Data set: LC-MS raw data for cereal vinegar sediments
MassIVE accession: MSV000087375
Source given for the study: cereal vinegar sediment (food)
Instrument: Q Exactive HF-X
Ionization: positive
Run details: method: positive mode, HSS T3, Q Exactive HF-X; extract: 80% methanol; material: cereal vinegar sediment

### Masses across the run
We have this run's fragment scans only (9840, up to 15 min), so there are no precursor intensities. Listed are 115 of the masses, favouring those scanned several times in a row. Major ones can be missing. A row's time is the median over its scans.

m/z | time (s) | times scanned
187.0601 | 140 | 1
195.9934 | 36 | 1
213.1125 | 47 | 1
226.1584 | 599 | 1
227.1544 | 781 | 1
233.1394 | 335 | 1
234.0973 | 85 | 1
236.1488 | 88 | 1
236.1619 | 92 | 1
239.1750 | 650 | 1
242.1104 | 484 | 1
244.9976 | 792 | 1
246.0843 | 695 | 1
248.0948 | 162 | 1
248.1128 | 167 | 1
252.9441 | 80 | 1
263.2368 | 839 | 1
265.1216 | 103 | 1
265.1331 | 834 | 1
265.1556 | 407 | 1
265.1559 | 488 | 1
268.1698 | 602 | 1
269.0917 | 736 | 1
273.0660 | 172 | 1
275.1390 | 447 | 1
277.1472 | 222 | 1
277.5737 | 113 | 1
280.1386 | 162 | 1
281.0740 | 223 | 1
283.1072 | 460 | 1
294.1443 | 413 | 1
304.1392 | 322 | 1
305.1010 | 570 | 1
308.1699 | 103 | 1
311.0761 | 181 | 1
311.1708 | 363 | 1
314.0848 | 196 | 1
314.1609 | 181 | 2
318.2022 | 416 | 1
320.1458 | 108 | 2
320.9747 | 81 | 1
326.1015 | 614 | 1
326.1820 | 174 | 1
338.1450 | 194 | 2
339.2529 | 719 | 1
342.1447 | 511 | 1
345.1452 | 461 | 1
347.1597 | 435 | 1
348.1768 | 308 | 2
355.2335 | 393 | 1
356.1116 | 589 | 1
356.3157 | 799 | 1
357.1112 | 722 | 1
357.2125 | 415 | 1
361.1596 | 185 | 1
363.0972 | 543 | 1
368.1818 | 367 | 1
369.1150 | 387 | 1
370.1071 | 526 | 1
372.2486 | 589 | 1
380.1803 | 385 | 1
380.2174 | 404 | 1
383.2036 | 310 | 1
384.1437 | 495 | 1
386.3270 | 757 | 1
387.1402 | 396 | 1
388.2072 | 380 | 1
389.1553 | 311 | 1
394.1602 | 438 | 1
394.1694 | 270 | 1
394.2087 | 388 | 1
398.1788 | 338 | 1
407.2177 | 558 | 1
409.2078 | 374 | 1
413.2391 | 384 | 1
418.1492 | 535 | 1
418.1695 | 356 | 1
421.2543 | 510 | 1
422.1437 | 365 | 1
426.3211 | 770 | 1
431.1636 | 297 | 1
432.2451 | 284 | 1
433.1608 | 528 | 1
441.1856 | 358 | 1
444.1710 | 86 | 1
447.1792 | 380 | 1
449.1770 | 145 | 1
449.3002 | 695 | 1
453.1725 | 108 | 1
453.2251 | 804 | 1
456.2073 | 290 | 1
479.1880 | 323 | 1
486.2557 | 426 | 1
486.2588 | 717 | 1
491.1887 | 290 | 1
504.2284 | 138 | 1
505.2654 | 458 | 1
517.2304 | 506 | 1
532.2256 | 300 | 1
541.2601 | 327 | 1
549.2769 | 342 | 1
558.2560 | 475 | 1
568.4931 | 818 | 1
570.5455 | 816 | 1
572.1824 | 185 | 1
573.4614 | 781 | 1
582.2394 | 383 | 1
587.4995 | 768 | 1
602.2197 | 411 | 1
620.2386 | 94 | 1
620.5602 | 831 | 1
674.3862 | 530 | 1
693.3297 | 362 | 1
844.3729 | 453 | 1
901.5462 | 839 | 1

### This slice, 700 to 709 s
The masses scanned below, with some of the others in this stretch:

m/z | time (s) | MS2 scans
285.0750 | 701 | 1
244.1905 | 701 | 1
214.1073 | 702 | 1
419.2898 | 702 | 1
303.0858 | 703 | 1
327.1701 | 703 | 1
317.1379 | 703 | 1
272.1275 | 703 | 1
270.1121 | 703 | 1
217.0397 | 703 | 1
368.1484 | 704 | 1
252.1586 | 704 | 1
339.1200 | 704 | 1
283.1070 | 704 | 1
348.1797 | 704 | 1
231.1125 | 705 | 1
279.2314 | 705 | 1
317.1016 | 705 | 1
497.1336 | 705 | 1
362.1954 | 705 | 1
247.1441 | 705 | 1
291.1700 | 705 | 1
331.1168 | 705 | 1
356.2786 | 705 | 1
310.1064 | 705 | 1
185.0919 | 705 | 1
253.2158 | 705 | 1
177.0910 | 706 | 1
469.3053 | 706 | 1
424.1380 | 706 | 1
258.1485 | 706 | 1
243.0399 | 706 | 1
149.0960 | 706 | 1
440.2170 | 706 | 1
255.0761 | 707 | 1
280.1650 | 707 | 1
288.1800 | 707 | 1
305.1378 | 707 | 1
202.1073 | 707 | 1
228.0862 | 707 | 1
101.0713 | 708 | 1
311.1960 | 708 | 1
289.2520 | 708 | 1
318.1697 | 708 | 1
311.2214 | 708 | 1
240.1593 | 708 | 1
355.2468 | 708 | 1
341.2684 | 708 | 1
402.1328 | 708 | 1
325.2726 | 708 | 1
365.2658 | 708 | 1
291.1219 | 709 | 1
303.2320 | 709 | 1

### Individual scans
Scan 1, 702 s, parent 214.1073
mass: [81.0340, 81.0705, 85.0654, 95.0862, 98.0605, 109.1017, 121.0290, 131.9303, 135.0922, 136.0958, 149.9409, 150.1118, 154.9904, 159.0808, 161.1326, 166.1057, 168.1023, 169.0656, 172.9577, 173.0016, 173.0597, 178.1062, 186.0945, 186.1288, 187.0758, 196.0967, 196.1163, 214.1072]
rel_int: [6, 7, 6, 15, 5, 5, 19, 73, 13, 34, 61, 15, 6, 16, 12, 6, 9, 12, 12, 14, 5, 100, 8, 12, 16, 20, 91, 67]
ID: Ion formula probably C10H16NO4+. This scan alone may not settle the call.

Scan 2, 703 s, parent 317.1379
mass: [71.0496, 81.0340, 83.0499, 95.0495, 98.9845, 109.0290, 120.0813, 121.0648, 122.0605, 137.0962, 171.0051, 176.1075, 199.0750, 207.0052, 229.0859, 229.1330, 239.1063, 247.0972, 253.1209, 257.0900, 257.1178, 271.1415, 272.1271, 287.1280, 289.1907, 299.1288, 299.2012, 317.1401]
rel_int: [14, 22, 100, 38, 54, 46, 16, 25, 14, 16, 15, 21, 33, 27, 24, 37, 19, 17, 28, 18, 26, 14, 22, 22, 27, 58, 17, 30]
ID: Losses from the precursor: H2O to 299.1288, CH2O to 287.1280, C2H4O2 to 257.1178. Small ions: 137.0962 C9H13O+, 122.0605 C7H8NO+, 120.0813 C8H10N+, 109.0290 C6H5O2+, 95.0495 C6H7O+, 83.0499 C5H7O+, 81.0340 C5H5O+, 71.0496 C4H7O+. Ranked ion formulas (unconfirmed): C12H22N4O4P+, score 0.30. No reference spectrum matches.

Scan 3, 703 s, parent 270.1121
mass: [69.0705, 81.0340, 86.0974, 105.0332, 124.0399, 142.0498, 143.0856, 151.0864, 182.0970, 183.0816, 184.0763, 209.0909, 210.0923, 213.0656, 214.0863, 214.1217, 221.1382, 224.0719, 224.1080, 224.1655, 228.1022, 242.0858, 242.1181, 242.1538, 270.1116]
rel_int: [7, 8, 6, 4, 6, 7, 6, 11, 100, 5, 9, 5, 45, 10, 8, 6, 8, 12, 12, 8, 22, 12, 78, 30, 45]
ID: Ion formula probably C16H16NO3+. This ion alone may not settle the call. Estimated probability 0.66.
Peak formulas, by exact mass: 69.0705 C5H9+; 81.0340 C5H5O+; 105.0332 C7H5O+; 124.0399 C6H6NO2+; 142.0498 C6H8NO3+; 143.0856 C11H11+; 182.0970 C13H12N+ (loss of C3H4O3); 183.0816 C13H11O+ (loss of C3H5NO2); 184.0763 C12H10NO+ (loss of C4H6O2); 210.0923 C14H12NO+ (loss of C2H4O2); 214.0863 C13H12NO2+ (loss of C3H4O); 224.0719 C14H10NO2+ (loss of C2H6O); 224.1080 C15H14NO+ (loss of CH2O2); 228.1022 C14H14NO2+ (loss of C2H2O); 242.1181 C15H16NO2+ (loss of CO); 270.1116 C16H16NO3+ precursor

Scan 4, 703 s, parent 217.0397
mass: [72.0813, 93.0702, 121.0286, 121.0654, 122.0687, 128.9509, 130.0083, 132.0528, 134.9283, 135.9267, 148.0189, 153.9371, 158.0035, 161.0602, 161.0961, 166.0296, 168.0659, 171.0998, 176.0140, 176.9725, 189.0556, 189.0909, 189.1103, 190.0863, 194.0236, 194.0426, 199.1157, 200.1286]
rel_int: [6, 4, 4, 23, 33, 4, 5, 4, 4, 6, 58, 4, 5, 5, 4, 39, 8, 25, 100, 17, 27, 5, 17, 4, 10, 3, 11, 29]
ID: Small ions: 168.0659 C8H10NO3+. No confident formula. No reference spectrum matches.

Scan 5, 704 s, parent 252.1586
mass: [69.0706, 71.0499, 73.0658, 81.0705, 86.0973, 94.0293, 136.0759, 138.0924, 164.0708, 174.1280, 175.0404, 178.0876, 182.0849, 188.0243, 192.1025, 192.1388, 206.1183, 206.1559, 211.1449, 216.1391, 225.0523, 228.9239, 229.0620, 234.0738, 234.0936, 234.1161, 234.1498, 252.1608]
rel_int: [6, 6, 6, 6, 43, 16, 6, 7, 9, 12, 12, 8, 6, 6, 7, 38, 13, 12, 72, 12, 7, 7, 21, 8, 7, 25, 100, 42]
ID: Ion C14H22NO3+, likely [M+H]+ of C14H21NO3; structure open. Estimated probability 0.72.
Peak formulas, by exact mass: 69.0706 C5H9+; 71.0499 C4H7O+; 73.0658 C4H9O+; 81.0705 C6H9+; 86.0973 C5H12N+; 94.0293 C5H4NO+; 136.0759 C8H10NO+; 138.0924 C8H12NO+; 164.0708 C9H10NO2+ (loss of C5H12O); 174.1280 C12H16N+ (loss of C2H6O3); 178.0876 C10H12NO2+ (loss of C4H10O); 192.1025 C11H14NO2+ (loss of C3H8O); 192.1388 C12H18NO+ (loss of C2H4O2); 206.1183 C12H16NO2+ (loss of C2H6O); 206.1559 C13H20NO+ (loss of CH2O2); 216.1391 C14H18NO+ (loss of 2 H2O); 234.1498 C14H20NO2+ (loss of H2O); 252.1608 C14H22NO3+ precursor

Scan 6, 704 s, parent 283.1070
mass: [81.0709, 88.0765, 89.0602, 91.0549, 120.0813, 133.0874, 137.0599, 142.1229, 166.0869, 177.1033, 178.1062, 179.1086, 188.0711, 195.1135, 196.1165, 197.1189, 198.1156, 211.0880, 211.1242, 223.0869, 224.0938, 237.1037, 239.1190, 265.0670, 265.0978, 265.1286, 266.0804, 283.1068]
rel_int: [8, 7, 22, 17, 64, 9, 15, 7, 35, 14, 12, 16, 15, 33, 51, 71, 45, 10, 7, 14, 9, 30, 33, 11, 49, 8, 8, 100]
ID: Losses from the precursor: H2O to 265.0978, CO2 to 239.1190, CH2O2 to 237.1037, C2H4O2 to 223.0869. Small ions: 142.1229 C8H16NO+, 120.0813 C8H10N+, 91.0549 C7H7+, 89.0602 C4H9O2+, 88.0765 C4H10NO+. No confident formula. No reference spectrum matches.

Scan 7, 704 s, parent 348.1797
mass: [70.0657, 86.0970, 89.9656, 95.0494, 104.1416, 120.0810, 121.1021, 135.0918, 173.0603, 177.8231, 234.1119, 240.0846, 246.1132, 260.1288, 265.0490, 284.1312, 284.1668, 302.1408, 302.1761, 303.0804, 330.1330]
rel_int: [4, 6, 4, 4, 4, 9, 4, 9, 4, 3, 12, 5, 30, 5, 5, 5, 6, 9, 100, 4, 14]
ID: Ion C19H26NO5+, likely [M+H]+ of C19H25NO5; structure open. Estimated probability 0.87.
Peak formulas, by exact mass: 86.0970 C5H12N+; 95.0494 C6H7O+; 120.0810 C8H10N+; 173.0603 C11H9O2+; 246.1132 C14H16NO3+; 260.1288 C15H18NO3+ (loss of C4H8O2); 284.1668 C18H22NO2+ (loss of CH2O2 + H2O); 302.1408 C17H20NO4+ (loss of C2H6O); 302.1761 C18H24NO3+ (loss of CH2O2)

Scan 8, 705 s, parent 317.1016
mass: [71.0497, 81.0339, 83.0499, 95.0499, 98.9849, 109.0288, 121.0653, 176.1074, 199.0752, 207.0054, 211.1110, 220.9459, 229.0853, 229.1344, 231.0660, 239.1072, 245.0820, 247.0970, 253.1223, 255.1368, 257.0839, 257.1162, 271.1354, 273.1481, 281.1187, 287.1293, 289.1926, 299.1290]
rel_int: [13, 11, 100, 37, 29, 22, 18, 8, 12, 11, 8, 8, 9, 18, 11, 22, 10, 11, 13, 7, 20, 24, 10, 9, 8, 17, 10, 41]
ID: Small ions: 121.0653 C8H9O+, 109.0288 C6H5O2+, 95.0499 C6H7O+, 83.0499 C5H7O+, 81.0339 C5H5O+, 71.0497 C4H7O+. No confident formula. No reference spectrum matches.

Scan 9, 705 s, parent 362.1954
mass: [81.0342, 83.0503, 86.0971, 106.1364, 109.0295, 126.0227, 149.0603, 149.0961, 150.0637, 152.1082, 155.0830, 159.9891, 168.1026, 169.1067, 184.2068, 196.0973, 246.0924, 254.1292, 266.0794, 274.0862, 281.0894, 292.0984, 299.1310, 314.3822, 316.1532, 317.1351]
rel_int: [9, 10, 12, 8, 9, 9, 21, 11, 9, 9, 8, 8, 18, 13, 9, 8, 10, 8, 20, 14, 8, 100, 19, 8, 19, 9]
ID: Small ions: 152.1082 C9H14NO+, 86.0971 C5H12N+, 81.0342 C5H5O+. No confident formula. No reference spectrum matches.

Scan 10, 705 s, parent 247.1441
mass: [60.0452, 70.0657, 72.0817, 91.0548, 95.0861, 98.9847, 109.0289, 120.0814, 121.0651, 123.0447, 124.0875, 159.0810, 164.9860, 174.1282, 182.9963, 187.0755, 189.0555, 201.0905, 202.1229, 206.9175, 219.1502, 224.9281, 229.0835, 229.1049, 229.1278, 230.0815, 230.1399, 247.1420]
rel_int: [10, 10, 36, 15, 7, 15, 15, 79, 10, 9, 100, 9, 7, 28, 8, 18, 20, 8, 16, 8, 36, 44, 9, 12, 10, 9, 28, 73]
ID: Losses from the precursor: CO to 219.1502, CH3NO to 202.1229. Small ions: 174.1282 C12H16N+, 124.0875 C6H10N3+, 123.0447 C7H7O2+, 121.0651 C8H9O+, 120.0814 C8H10N+, 109.0289 C6H5O2+, 95.0861 C7H11+, 91.0548 C7H7+, 72.0817 C4H10N+, 70.0657 C4H8N+, 60.0452 C2H6NO+. No confident formula. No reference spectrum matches.

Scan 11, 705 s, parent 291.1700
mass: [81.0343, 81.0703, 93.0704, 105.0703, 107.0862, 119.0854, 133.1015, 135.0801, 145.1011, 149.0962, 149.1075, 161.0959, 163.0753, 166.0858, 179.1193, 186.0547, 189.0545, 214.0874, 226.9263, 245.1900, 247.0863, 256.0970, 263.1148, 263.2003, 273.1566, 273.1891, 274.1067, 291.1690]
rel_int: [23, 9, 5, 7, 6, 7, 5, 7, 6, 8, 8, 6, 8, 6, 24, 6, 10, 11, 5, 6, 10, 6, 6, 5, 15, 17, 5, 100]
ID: Small ions: 149.1075 C9H13N2+, 133.1015 C10H13+, 107.0862 C8H11+, 105.0703 C8H9+, 93.0704 C7H9+, 81.0703 C6H9+, 81.0343 C5H5O+. No confident formula. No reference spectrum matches.

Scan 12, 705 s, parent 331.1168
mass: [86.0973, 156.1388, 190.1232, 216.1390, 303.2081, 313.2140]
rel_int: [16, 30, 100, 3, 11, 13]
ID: Small ions: 156.1388 C9H18NO+, 86.0973 C5H12N+. No confident formula. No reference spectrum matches.

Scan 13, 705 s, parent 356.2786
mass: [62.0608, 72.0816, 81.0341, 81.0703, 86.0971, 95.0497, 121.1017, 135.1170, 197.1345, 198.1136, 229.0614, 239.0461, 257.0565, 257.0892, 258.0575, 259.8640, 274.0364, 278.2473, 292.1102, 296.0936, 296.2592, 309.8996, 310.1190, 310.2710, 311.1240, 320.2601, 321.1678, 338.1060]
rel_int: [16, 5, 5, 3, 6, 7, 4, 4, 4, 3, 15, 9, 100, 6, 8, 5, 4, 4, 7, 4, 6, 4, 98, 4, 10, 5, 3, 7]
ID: Small ions: 95.0497 C6H7O+, 86.0971 C5H12N+, 72.0816 C4H10N+, 62.0608 C2H8NO+. No confident formula. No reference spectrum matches.

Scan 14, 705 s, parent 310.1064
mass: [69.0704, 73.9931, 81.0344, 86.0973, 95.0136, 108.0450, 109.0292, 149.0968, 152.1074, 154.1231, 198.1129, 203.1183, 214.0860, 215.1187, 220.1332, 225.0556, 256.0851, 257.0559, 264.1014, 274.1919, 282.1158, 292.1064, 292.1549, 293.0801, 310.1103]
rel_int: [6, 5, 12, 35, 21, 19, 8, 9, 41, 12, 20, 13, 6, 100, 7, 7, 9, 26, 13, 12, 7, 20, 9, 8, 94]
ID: Losses from the precursor: CH2O2 to 264.1014. Small ions: 154.1231 C9H16NO+, 152.1074 C9H14NO+, 149.0968 C10H13O+, 109.0292 C6H5O2+, 108.0450 C6H6NO+, 95.0136 C5H3O2+, 86.0973 C5H12N+, 81.0344 C5H5O+, 69.0704 C5H9+. No confident formula. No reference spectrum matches.

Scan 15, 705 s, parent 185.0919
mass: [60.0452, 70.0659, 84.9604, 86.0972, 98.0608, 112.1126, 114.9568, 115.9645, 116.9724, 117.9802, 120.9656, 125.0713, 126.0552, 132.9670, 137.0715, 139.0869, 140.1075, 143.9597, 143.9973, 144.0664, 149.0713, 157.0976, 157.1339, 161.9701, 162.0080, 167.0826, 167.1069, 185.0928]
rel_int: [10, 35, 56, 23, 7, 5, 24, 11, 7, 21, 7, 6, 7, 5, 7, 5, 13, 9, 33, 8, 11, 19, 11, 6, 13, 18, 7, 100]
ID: Ion formula C8H13N2O3+; adduct and structure open.

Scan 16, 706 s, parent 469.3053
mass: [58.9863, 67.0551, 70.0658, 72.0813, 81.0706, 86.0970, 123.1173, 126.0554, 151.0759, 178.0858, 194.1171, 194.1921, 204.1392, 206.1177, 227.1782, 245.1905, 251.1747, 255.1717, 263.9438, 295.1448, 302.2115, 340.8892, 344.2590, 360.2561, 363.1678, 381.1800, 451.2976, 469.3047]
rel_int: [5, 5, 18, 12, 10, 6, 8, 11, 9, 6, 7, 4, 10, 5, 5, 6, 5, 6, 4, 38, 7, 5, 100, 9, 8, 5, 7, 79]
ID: Ranked ion formulas (unconfirmed): C28H41N2O4+, score 0.80. The first would be C28H40N2O4 as [M+H]+. Under C28H41N2O4+: assigned ions: 451.2976 C28H39N2O3+, 360.2561 C22H34NO3+, 344.2590 C22H34NO2+, 295.1448 C18H19N2O2+, 255.1717 C13H23N2O3+, 245.1905 C17H25O+, 206.1177 C12H16NO2+, 204.1392 C13H18NO+, 194.1921 C13H24N+, 151.0759 C9H11O2+, 126.0554 C6H8NO2+, 123.1173 C9H15+, 86.0970 C5H12N+, 81.0706 C6H9+, 72.0813 C4H10N+, 70.0658 C4H8N+, 67.0551 C5H7+. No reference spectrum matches.

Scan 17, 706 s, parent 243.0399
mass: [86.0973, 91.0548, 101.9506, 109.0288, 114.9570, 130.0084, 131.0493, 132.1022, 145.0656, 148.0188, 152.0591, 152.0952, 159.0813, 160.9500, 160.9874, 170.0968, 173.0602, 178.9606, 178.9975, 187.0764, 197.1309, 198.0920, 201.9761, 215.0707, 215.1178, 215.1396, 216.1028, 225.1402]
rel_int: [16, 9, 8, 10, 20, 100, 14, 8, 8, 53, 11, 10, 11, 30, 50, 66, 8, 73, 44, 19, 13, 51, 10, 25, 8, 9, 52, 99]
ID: Small ions: 131.0493 C9H7O+, 109.0288 C6H5O2+, 91.0548 C7H7+. No confident formula. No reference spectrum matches.

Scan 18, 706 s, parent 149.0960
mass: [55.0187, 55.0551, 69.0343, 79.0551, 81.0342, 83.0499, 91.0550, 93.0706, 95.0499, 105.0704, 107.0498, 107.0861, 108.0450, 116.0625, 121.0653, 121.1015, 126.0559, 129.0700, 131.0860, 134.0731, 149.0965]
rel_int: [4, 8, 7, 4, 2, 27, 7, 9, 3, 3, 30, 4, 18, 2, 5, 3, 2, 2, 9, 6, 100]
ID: Ion formula C10H13O+; adduct and structure open. Estimated probability 1.00.
Peak formulas, by exact mass: 55.0187 C3H3O+ (loss of C7H10); 55.0551 C4H7+ (loss of C6H6O); 69.0343 C4H5O+ (loss of C6H8); 79.0551 C6H7+ (loss of C4H6O); 81.0342 C5H5O+ (loss of C5H8); 83.0499 C5H7O+ (loss of C5H6); 91.0550 C7H7+ (loss of C3H6O); 93.0706 C7H9+ (loss of C3H4O); 95.0499 C6H7O+ (loss of C4H6); 105.0704 C8H9+ (loss of C2H4O); 107.0498 C7H7O+ (loss of C3H6); 107.0861 C8H11+ (loss of C2H2O); 121.0653 C8H9O+ (loss of C2H4); 121.1015 C9H13+ (loss of CO); 131.0860 C10H11+ (loss of H2O); 134.0731 C9H10O+•; 149.0965 C10H13O+ precursor

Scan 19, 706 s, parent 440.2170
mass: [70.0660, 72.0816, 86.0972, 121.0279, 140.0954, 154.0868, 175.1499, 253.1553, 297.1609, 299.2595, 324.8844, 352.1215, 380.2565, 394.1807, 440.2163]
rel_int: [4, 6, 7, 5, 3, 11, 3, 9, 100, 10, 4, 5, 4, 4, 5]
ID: Small ions: 154.0868 C8H12NO2+, 86.0972 C5H12N+, 72.0816 C4H10N+. Ranked ion formulas (unconfirmed): C24H30N3O5+, score 0.09. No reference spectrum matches.

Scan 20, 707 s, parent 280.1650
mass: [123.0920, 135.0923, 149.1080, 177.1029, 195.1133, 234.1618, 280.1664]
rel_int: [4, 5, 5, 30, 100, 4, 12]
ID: Ion formula probably C14H22N3O3+. Estimated probability 0.63.
Peak formulas, by exact mass: 123.0920 C7H11N2+; 135.0923 C8H11N2+; 149.1080 C9H13N2+; 177.1029 C10H13N2O+; 195.1133 C10H15N2O2+ (loss of C4H7NO); 234.1618 C13H20N3O+ (loss of CH2O2); 280.1664 C14H22N3O3+ precursor

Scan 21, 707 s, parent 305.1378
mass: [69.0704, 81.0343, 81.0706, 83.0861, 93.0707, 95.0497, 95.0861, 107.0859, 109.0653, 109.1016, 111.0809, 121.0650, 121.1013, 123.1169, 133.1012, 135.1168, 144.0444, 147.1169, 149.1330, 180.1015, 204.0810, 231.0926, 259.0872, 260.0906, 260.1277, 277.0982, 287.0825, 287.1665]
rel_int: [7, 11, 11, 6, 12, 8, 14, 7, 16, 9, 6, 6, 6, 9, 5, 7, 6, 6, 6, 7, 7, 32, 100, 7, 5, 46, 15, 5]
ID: Small ions: 149.1330 C11H17+, 123.1169 C9H15+, 121.1013 C9H13+, 121.0650 C8H9O+, 111.0809 C7H11O+, 109.1016 C8H13+, 109.0653 C7H9O+, 107.0859 C8H11+, 95.0861 C7H11+, 95.0497 C6H7O+, 93.0707 C7H9+, 83.0861 C6H11+, 81.0706 C6H9+, 81.0343 C5H5O+, 69.0704 C5H9+. No confident formula. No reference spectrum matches.

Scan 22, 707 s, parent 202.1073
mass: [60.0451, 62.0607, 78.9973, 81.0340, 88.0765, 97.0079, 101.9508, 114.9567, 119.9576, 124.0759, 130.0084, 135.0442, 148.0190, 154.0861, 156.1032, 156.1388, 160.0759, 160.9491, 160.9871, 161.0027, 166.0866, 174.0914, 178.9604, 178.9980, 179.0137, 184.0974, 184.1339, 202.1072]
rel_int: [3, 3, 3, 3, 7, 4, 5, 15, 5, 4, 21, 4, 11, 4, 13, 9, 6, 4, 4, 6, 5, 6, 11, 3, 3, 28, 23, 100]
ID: Ion formula probably C9H16NO4+.

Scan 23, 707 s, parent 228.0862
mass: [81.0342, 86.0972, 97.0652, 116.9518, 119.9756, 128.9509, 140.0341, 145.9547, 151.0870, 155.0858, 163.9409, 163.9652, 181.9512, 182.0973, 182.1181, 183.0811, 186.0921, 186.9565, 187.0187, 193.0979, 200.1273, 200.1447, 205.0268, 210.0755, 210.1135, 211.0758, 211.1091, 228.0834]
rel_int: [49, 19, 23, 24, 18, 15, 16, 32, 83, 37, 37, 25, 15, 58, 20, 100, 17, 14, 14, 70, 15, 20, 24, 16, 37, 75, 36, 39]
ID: Ion formula probably C10H14NO5+. Some main peaks are unassigned, so the spectrum may be mixed.

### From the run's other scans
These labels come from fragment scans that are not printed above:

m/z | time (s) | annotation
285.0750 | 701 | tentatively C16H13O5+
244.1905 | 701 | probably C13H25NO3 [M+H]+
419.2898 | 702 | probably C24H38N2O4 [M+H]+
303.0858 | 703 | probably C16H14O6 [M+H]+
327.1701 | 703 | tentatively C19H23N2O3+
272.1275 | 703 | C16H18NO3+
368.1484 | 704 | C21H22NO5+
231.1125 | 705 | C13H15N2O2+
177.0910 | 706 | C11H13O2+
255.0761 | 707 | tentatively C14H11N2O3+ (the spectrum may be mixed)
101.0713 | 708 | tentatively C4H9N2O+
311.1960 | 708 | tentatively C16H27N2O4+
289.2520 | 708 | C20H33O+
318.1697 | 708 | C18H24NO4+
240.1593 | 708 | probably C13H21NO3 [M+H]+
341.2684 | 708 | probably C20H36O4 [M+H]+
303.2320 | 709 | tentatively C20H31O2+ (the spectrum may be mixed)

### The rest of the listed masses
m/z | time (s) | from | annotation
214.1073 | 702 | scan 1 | tentatively C10H16NO4+
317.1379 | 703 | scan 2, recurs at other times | not assigned (perhaps background, or a peak's tail)
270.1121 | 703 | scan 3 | tentatively C16H16NO3+
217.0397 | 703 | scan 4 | not assigned
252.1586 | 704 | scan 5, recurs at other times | probably C14H21NO3 [M+H]+ (perhaps background, or a peak's tail)
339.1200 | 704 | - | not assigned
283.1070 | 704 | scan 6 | not assigned
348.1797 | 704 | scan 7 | probably C19H25NO5 [M+H]+
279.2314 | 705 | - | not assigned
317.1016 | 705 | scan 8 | not assigned
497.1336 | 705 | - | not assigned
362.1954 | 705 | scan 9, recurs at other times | not assigned (perhaps background, or a peak's tail)
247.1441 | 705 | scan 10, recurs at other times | not assigned (perhaps background, or a peak's tail)
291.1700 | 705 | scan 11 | not assigned
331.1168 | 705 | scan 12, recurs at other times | not assigned (perhaps background, or a peak's tail)
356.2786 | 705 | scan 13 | not assigned
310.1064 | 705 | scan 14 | not assigned
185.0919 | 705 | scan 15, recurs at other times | probably C8H13N2O3+ (perhaps background, or a peak's tail)
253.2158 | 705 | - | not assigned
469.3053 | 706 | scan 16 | not assigned
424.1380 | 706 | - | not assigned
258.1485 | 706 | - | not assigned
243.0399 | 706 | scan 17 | not assigned
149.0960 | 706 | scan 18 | C10H13O+
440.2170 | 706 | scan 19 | not assigned
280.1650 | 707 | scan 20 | tentatively C14H22N3O3+
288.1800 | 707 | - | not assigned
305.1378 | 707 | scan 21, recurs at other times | not assigned (perhaps background, or a peak's tail)
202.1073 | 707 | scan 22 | tentatively C9H16NO4+
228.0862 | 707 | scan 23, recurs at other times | tentatively C10H14NO5+ (the spectrum may be mixed) (perhaps background, or a peak's tail)
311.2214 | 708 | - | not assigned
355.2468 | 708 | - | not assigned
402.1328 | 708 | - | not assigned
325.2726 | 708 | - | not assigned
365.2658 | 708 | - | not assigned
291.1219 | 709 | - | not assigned